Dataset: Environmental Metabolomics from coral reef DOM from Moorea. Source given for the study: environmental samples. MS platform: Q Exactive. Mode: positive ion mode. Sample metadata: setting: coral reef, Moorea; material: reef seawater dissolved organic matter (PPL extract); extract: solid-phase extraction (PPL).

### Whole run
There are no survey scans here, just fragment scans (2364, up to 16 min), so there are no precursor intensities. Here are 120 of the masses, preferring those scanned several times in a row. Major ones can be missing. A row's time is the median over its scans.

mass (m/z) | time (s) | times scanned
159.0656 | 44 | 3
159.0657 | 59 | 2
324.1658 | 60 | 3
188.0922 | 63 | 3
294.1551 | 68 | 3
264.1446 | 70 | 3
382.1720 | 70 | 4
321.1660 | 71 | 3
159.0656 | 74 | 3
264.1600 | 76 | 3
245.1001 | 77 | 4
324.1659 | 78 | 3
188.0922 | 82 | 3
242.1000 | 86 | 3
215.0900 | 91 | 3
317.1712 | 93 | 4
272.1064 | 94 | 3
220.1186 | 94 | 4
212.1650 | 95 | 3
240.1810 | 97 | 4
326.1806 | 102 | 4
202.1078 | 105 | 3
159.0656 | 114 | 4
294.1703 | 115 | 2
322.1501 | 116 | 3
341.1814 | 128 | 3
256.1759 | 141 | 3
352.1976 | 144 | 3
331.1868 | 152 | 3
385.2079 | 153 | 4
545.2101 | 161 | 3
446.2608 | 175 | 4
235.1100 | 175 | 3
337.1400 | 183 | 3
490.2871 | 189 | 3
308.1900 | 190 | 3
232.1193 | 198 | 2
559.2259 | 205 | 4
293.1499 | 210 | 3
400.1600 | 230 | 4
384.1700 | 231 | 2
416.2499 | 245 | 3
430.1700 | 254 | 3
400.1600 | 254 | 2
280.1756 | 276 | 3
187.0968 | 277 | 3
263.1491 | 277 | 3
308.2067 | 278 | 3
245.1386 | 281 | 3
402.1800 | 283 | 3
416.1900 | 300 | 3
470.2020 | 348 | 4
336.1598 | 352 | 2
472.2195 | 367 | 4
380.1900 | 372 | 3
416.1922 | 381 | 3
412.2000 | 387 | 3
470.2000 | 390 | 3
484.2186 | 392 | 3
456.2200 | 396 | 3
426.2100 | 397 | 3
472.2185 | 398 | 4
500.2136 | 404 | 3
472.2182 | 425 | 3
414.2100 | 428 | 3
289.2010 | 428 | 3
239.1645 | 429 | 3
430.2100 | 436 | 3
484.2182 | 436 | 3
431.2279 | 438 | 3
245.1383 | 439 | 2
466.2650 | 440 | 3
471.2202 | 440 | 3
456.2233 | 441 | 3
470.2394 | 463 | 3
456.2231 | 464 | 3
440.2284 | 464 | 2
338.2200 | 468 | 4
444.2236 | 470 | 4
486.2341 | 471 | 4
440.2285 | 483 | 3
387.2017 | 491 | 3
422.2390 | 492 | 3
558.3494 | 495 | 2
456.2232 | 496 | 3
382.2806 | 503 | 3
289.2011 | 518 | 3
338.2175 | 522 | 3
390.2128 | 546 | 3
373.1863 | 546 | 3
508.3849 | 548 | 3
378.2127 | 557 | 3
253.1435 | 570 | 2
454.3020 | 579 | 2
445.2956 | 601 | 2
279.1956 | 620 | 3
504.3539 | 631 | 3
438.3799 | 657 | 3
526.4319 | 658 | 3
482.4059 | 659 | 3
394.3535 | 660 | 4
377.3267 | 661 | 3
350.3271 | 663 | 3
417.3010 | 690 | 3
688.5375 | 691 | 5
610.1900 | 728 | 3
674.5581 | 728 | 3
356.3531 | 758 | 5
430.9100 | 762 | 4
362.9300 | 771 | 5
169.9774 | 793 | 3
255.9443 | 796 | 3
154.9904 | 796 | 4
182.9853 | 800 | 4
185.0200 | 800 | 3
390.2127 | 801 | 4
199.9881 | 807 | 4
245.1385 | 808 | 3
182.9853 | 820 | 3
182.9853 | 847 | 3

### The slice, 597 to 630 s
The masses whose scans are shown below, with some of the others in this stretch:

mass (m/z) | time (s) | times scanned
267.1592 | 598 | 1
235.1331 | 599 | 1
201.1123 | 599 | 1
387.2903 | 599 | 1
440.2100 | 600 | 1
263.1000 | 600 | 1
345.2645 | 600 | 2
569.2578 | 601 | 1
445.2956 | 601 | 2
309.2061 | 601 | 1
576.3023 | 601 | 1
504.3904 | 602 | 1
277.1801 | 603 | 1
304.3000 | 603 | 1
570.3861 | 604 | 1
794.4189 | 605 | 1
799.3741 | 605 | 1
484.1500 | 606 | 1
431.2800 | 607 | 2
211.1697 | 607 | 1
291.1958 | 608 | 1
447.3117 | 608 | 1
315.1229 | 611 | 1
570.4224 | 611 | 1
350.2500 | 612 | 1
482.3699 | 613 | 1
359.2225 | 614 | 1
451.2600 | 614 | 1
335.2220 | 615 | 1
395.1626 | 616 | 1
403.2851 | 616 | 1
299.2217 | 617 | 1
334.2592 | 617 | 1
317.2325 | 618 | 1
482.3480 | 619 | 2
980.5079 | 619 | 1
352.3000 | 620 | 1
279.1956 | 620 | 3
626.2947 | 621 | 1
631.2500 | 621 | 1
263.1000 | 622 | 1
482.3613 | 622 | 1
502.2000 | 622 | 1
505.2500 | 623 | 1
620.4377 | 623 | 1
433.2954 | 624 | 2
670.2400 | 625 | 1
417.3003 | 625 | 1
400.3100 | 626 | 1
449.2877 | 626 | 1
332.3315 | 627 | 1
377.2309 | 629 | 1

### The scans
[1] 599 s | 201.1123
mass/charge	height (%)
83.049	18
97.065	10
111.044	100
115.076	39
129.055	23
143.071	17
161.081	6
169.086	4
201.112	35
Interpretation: Ion formula C10H17O4+; adduct and structure open. Estimated probability 1.00.
Fragment ions:
  83.049: C5H7O+
  97.065: C6H9O+
  111.044: C6H7O2+ loss of C4H10O2
  115.076: C6H11O2+ loss of C4H6O2
  129.055: C6H9O3+ loss of C4H8O
  143.071: C7H11O3+ loss of C3H6O
  161.081: C7H13O4+ loss of C3H4
  169.086: C9H13O3+ loss of CH4O
  201.112: C10H17O4+ precursor

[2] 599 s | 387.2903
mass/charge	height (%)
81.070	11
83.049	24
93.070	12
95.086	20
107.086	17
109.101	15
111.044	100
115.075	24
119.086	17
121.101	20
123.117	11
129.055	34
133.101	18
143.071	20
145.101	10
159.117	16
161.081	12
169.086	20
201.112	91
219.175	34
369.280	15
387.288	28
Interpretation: Best ion formula, uncertain: C25H39O3+. Estimated probability 0.86.
Fragment ions:
  81.070: C6H9+
  83.049: C5H7O+
  93.070: C7H9+
  95.086: C7H11+
  107.086: C8H11+
  109.101: C8H13+
  111.044: C6H7O2+
  115.075: C6H11O2+
  119.086: C9H11+
  121.101: C9H13+
  123.117: C9H15+
  129.055: C6H9O3+
  133.101: C10H13+
  143.071: C7H11O3+
  145.101: C11H13+
  159.117: C12H15+
  169.086: C9H13O3+
  219.175: C15H23O+
  369.280: C25H37O2+ loss of H2O
  387.288: C25H39O3+ precursor

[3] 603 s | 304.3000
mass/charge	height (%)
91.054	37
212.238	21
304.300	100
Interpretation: [M]+ of C21H38N: Benzododecinium, CCCCCCCCCCCC[N+](C)(C)Cc1ccccc1, or an isomer much like it. Estimated probability 0.97.
Fragment ions:
  91.054: C7H7+
  212.238: C14H30N+ loss of C7H8
  304.300: C21H38N+ precursor

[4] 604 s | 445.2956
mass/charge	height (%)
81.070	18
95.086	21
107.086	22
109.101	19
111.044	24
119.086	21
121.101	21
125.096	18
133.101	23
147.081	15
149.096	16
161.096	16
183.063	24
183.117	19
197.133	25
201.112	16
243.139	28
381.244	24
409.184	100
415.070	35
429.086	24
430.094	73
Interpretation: Best ion formula, uncertain: C27H41O5+. Estimated probability 0.57.
Fragment ions:
  81.070: C6H9+
  95.086: C7H11+
  107.086: C8H11+
  109.101: C8H13+
  111.044: C6H7O2+
  119.086: C9H11+
  121.101: C9H13+
  125.096: C8H13O+
  133.101: C10H13+
  147.081: C10H11O+
  149.096: C10H13O+
  161.096: C11H13O+
  183.117: C14H15+
  197.133: C15H17+
  201.112: C10H17O4+
  243.139: C16H19O2+
  381.244: C25H33O3+

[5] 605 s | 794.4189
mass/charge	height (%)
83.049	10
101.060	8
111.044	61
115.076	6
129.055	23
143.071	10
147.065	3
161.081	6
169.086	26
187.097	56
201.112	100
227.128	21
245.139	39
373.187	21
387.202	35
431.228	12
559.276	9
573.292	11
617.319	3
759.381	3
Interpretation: Likely formula C37H60O17 ([M+NH4]+, ion C37H64NO17+). Estimated probability 0.90.
Fragment ions:
  83.049: C5H7O+
  101.060: C5H9O2+
  111.044: C6H7O2+
  115.076: C6H11O2+
  129.055: C6H9O3+
  143.071: C7H11O3+
  161.081: C7H13O4+
  169.086: C9H13O3+
  187.097: C9H15O4+
  201.112: C10H17O4+
  227.128: C12H19O4+
  245.139: C12H21O5+
  373.187: C18H29O8+
  387.202: C19H31O8+
  431.228: C21H35O9+
  559.276: C27H43O12+
  573.292: C28H45O12+

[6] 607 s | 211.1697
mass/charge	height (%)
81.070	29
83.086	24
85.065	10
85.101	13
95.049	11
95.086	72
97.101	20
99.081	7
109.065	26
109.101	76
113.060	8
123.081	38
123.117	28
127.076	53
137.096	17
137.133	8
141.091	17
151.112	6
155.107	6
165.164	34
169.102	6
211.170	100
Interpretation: Likely formula C13H22O2 ([M+H]+, ion C13H23O2+). Estimated probability 0.99.
Fragment ions:
  81.070: C6H9+
  83.086: C6H11+
  85.065: C5H9O+
  85.101: C6H13+
  95.049: C6H7O+
  95.086: C7H11+
  97.101: C7H13+
  99.081: C6H11O+
  109.065: C7H9O+
  109.101: C8H13+
  113.060: C6H9O2+ loss of C7H14
  123.081: C8H11O+ loss of C5H12O
  123.117: C9H15+ loss of C4H8O2
  127.076: C7H11O2+ loss of C6H12
  137.096: C9H13O+ loss of C4H10O
  137.133: C10H17+ loss of C3H6O2
  141.091: C8H13O2+ loss of C5H10
  151.112: C10H15O+ loss of C3H8O
  155.107: C9H15O2+ loss of C4H8
  165.164: C12H21+ loss of CH2O2
  211.170: C13H23O2+ precursor

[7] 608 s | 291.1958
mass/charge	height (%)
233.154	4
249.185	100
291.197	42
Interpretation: Ion formula C18H27O3+; adduct and structure open. Estimated probability 1.00.
Fragment ions:
  249.185: C16H25O2+ loss of C2H2O
  291.197: C18H27O3+ precursor

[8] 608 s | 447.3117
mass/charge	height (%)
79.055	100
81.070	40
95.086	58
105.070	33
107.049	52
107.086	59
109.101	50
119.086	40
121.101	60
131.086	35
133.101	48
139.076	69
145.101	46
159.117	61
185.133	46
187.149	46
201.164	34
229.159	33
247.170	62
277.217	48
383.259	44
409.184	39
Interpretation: Best ion formula, uncertain: C27H43O5+. Estimated probability 0.57.
Fragment ions:
  79.055: C6H7+
  81.070: C6H9+
  95.086: C7H11+
  105.070: C8H9+
  107.049: C7H7O+
  107.086: C8H11+
  109.101: C8H13+
  119.086: C9H11+
  121.101: C9H13+
  131.086: C10H11+
  133.101: C10H13+
  139.076: C8H11O2+
  145.101: C11H13+
  159.117: C12H15+
  185.133: C14H17+
  187.149: C14H19+
  201.164: C15H21+
  229.159: C16H21O+
  247.170: C16H23O2+
  277.217: C18H29O2+
  383.259: C25H35O3+

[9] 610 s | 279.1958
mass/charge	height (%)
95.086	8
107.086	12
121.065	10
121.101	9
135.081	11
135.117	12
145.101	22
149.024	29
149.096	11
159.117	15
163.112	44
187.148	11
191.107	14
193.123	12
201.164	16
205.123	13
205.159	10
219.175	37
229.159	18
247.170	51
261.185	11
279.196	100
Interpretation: Ion formula C17H27O3+; adduct and structure open. Estimated probability 1.00.
Fragment ions:
  95.086: C7H11+
  107.086: C8H11+
  121.065: C8H9O+
  121.101: C9H13+
  135.081: C9H11O+
  135.117: C10H15+
  145.101: C11H13+
  149.096: C10H13O+
  159.117: C12H15+
  163.112: C11H15O+
  187.148: C14H19+ loss of C3H8O3
  191.107: C12H15O2+ loss of C5H12O
  193.123: C12H17O2+ loss of C5H10O
  201.164: C15H21+ loss of C2H6O3
  205.123: C13H17O2+ loss of C4H10O
  205.159: C14H21O+ loss of C3H6O2
  219.175: C15H23O+ loss of C2H4O2
  229.159: C16H21O+
  247.170: C16H23O2+ loss of CH4O
  261.185: C17H25O2+ loss of H2O
  279.196: C17H27O3+ precursor

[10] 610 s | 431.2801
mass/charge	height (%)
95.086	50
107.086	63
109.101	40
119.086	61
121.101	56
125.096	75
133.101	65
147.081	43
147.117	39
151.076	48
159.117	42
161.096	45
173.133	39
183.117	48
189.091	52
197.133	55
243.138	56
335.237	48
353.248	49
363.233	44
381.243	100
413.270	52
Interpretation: Ion formula C26H39O5+; adduct and structure open. Estimated probability 1.00.
Fragment ions:
  95.086: C7H11+
  107.086: C8H11+
  109.101: C8H13+
  119.086: C9H11+
  121.101: C9H13+
  125.096: C8H13O+
  133.101: C10H13+
  147.081: C10H11O+
  147.117: C11H15+
  151.076: C9H11O2+
  159.117: C12H15+
  161.096: C11H13O+
  173.133: C13H17+
  183.117: C14H15+
  189.091: C12H13O2+
  197.133: C15H17+
  243.138: C16H19O2+
  335.237: C24H31O+
  353.248: C24H33O2+ loss of C2H6O3
  363.233: C25H31O2+
  381.243: C25H33O3+
  413.270: C26H37O4+ loss of H2O

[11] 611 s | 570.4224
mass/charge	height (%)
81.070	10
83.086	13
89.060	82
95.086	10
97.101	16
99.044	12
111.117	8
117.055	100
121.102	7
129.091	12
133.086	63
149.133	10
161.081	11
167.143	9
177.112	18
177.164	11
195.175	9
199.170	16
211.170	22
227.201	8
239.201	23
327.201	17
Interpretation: Likely formula C28H56O10 ([M+NH4]+, ion C28H60NO10+). Estimated probability 0.96.
Fragment ions:
  81.070: C6H9+
  83.086: C6H11+
  89.060: C4H9O2+
  95.086: C7H11+
  97.101: C7H13+
  99.044: C5H7O2+
  111.117: C8H15+
  117.055: C5H9O3+
  121.102: C9H13+
  129.091: C7H13O2+
  133.086: C6H13O3+
  149.133: C11H17+
  161.081: C7H13O4+
  167.143: C11H19O+
  177.112: C8H17O4+
  177.164: C13H21+
  195.175: C13H23O+
  199.170: C12H23O2+
  211.170: C13H23O2+
  227.201: C14H27O2+
  239.201: C15H27O2+
  327.201: C14H31O8+

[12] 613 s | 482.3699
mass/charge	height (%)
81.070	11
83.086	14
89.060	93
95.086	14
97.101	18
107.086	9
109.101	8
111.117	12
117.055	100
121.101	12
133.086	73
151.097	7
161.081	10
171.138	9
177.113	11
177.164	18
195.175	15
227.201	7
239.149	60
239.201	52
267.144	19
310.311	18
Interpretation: Likely formula C24H48O8 ([M+NH4]+, ion C24H52NO8+). Estimated probability 1.00.
Fragment ions:
  81.070: C6H9+
  83.086: C6H11+
  89.060: C4H9O2+
  95.086: C7H11+
  97.101: C7H13+
  107.086: C8H11+
  109.101: C8H13+
  111.117: C8H15+
  117.055: C5H9O3+
  121.101: C9H13+
  133.086: C6H13O3+
  151.097: C6H15O4+
  161.081: C7H13O4+
  171.138: C10H19O2+
  177.113: C8H17O4+
  177.164: C13H21+
  195.175: C13H23O+
  227.201: C14H27O2+
  239.149: C10H23O6+
  239.201: C15H27O2+
  267.144: C11H23O7+

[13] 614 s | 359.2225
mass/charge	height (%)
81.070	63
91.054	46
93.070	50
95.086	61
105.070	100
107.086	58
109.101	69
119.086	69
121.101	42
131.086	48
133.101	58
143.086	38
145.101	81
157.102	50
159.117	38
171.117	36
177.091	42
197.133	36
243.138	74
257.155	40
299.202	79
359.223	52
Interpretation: Ion formula C22H31O4+; adduct and structure open. Estimated probability 1.00.
Fragment ions:
  81.070: C6H9+
  91.054: C7H7+
  93.070: C7H9+
  95.086: C7H11+
  105.070: C8H9+
  107.086: C8H11+
  109.101: C8H13+
  119.086: C9H11+
  121.101: C9H13+
  131.086: C10H11+
  133.101: C10H13+
  143.086: C11H11+
  145.101: C11H13+
  157.102: C12H13+
  159.117: C12H15+
  171.117: C13H15+
  177.091: C11H13O2+
  197.133: C15H17+
  243.138: C16H19O2+
  359.223: C22H31O4+ precursor

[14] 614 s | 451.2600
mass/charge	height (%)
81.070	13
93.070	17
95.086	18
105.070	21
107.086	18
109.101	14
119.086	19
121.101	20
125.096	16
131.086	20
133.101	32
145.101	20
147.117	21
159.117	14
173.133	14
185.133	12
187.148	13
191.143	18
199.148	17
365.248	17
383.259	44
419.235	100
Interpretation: By mass alone: 173.133 C13H17+, 159.117 C12H15+, 147.117 C11H15+, 145.101 C11H13+, 133.101 C10H13+, 131.086 C10H11+, 125.096 C8H13O+, 121.101 C9H13+, 119.086 C9H11+, 109.101 C8H13+, 107.086 C8H11+, 105.070 C8H9+, 95.086 C7H11+, 93.070 C7H9+, 81.070 C6H9+. Formula: undetermined. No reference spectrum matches.

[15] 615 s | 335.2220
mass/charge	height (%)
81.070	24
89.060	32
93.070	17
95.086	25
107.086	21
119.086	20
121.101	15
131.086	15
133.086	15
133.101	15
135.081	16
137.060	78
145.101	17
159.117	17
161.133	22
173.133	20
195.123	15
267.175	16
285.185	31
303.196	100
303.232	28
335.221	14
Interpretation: Ion formula C20H31O4+; adduct and structure open. Estimated probability 1.00.
Fragment ions:
  81.070: C6H9+
  93.070: C7H9+
  95.086: C7H11+
  107.086: C8H11+
  119.086: C9H11+
  121.101: C9H13+
  131.086: C10H11+
  133.101: C10H13+
  135.081: C9H11O+
  137.060: C8H9O2+
  145.101: C11H13+
  159.117: C12H15+
  161.133: C12H17+
  173.133: C13H17+
  267.175: C19H23O+
  285.185: C19H25O2+
  303.196: C19H27O3+ loss of CH4O
  335.221: C20H31O4+ precursor

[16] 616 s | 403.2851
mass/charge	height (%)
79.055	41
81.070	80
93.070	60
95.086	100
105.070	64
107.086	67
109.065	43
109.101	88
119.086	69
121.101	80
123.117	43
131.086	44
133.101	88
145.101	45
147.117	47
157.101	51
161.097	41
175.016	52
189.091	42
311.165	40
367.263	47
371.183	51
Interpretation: Likely formula C25H38O4 ([M+H]+, ion C25H39O4+). Estimated probability 0.85.
Fragment ions:
  79.055: C6H7+
  81.070: C6H9+
  93.070: C7H9+
  95.086: C7H11+
  105.070: C8H9+
  107.086: C8H11+
  109.065: C7H9O+
  109.101: C8H13+
  119.086: C9H11+
  121.101: C9H13+
  123.117: C9H15+
  131.086: C10H11+
  133.101: C10H13+
  145.101: C11H13+
  147.117: C11H15+
  157.101: C12H13+
  161.097: C11H13O+
  189.091: C12H13O2+
  367.263: C25H35O2+ loss of 2 H2O
Ranked candidates for C25H38O4 [M+H]+:
  terpestacin, CC1=CCC2(C)C(=O)C(=O)C(=C(C)CO)C2CCC(C)C(O)CCC(C)=CCC1: 0.24
  something else: 0.76

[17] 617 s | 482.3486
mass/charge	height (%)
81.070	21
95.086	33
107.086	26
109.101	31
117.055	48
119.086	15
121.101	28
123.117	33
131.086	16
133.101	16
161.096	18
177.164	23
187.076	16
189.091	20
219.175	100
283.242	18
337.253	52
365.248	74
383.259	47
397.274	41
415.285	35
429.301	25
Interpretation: Formula only (level 4): ion C27H48NO6+; adduct uncertain.
Fragment ions:
  81.070: C6H9+
  95.086: C7H11+
  107.086: C8H11+
  109.101: C8H13+
  117.055: C5H9O3+
  119.086: C9H11+
  121.101: C9H13+
  123.117: C9H15+
  131.086: C10H11+
  133.101: C10H13+
  161.096: C11H13O+
  177.164: C13H21+
  187.076: C12H11O2+
  189.091: C12H13O2+
  219.175: C15H23O+
  337.253: C24H33O+
  365.248: C25H33O2+
  383.259: C25H35O3+
  397.274: C26H37O3+
  415.285: C26H39O4+
  429.301: C27H41O4+ loss of 2 H2O + NH3

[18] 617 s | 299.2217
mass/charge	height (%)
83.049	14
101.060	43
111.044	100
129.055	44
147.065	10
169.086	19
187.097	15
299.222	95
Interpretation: Ion formula C17H31O4+; adduct and structure open. Estimated probability 0.97.
Fragment ions:
  83.049: C5H7O+
  101.060: C5H9O2+
  111.044: C6H7O2+
  129.055: C6H9O3+
  147.065: C6H11O4+
  169.086: C9H13O3+
  187.097: C9H15O4+
  299.222: C17H31O4+ precursor

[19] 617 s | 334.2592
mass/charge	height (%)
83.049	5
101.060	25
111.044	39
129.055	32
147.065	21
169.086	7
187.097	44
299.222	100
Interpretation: Likely formula C17H32O5 ([M+NH4]+, ion C17H36NO5+). Estimated probability 0.97.
Fragment ions:
  83.049: C5H7O+
  101.060: C5H9O2+
  111.044: C6H7O2+
  129.055: C6H9O3+
  147.065: C6H11O4+
  169.086: C9H13O3+
  299.222: C17H31O4+ loss of H2O + NH3

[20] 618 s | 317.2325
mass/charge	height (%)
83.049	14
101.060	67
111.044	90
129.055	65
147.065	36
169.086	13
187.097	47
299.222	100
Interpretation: Comes out with scan 19, and the two masses fit one molecule, C17H32O5, as [M+NH4]+ there and [M+H]+ here. The ion is then C17H33O5+.
Fragment ions:
  83.049: C5H7O+
  101.060: C5H9O2+
  111.044: C6H7O2+
  129.055: C6H9O3+
  147.065: C6H11O4+
  169.086: C9H13O3+
  187.097: C9H15O4+
  299.222: C17H31O4+ loss of H2O

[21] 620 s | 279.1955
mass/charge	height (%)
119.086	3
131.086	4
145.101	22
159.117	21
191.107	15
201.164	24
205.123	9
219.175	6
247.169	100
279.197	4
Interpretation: Ion formula C17H27O3+; adduct and structure open. Estimated probability 1.00.
Fragment ions:
  145.101: C11H13+
  159.117: C12H15+
  191.107: C12H15O2+ loss of C5H12O
  201.164: C15H21+ loss of C2H6O3
  205.123: C13H17O2+ loss of C4H10O
  219.175: C15H23O+ loss of C2H4O2
  247.169: C16H23O2+ loss of CH4O
  279.197: C17H27O3+ precursor

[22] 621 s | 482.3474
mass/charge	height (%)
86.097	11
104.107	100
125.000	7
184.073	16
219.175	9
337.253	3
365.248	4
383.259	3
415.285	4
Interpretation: Best ion formula, uncertain: C27H48NO6+. This scan alone may not settle the call. Estimated probability 0.60.
Fragment ions:
  86.097: C5H12N+
  104.107: C5H14NO+
  219.175: C15H23O+
  365.248: C25H33O2+

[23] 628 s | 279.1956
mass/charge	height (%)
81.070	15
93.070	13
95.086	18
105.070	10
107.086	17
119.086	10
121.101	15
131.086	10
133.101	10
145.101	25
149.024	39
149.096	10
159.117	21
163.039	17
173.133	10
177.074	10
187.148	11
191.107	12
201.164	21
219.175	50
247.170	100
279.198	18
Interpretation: Ion formula C17H27O3+; adduct and structure open. Estimated probability 1.00.
Fragment ions:
  81.070: C6H9+
  93.070: C7H9+
  95.086: C7H11+
  105.070: C8H9+
  107.086: C8H11+
  119.086: C9H11+
  121.101: C9H13+
  131.086: C10H11+
  133.101: C10H13+
  145.101: C11H13+
  149.096: C10H13O+
  159.117: C12H15+
  173.133: C13H17+
  187.148: C14H19+ loss of C3H8O3
  191.107: C12H15O2+ loss of C5H12O
  201.164: C15H21+ loss of C2H6O3
  219.175: C15H23O+ loss of C2H4O2
  247.170: C16H23O2+ loss of CH4O
  279.198: C17H27O3+ precursor

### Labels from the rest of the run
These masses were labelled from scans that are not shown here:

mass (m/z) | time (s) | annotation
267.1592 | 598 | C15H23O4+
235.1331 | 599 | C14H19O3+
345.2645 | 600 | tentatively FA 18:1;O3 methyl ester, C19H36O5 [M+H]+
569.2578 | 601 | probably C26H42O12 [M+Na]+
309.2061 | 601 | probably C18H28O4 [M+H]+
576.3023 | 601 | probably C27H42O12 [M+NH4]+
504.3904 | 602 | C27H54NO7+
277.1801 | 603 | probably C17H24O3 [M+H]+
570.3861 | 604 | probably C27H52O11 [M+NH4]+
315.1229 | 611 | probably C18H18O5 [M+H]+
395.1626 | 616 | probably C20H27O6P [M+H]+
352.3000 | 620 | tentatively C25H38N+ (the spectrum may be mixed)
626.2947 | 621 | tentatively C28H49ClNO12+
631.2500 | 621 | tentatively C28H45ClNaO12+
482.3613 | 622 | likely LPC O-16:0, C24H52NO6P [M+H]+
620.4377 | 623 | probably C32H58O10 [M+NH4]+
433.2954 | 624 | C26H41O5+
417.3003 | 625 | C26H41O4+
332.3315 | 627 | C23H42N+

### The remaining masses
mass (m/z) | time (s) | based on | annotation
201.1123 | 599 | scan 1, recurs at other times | C10H17O4+ (perhaps background, or a peak's tail)
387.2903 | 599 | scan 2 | tentatively C25H39O3+
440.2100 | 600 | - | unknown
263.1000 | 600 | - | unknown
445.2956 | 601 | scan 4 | tentatively C27H41O5+
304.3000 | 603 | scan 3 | Benzododecinium or an isomer, C21H38N [M]+, usually a lab contaminant
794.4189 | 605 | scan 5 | probably C37H60O17 [M+NH4]+
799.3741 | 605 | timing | probably [M+Na]+ of the molecule that gives 794.4189 (C37H60O17)
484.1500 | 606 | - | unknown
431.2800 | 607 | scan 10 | C26H39O5+
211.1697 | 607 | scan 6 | probably C13H22O2 [M+H]+
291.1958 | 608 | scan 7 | C18H27O3+
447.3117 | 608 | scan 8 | tentatively C27H43O5+
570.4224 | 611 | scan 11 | probably C28H56O10 [M+NH4]+
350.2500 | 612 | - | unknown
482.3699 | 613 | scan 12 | probably C24H48O8 [M+NH4]+
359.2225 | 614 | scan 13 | C22H31O4+
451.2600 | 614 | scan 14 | unknown
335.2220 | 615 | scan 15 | C20H31O4+
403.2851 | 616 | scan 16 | probably C25H38O4 [M+H]+
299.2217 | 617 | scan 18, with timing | probably [M+H-H2O]+ of the molecule that gives 317.2325 (C17H32O5)
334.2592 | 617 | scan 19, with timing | probably [M+NH4]+ of the molecule that gives 317.2325 (C17H32O5)
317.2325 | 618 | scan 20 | probably C17H32O5 [M+H]+
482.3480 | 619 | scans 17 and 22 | C27H48NO6+
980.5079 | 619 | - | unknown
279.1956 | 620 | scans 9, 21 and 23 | C17H27O3+
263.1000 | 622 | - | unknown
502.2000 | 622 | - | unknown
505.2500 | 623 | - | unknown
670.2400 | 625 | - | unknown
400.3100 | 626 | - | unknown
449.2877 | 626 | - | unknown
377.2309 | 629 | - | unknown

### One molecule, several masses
- At 605 s, 2 masses probably come from one molecule, C37H60O17: 794.4189 [M+NH4]+ and 799.3741 [M+Na]+.
- At 618 s, 3 masses probably come from one molecule, C17H32O5: 317.2325 [M+H]+, 334.2592 [M+NH4]+ and 299.2217 [M+H-H2O]+.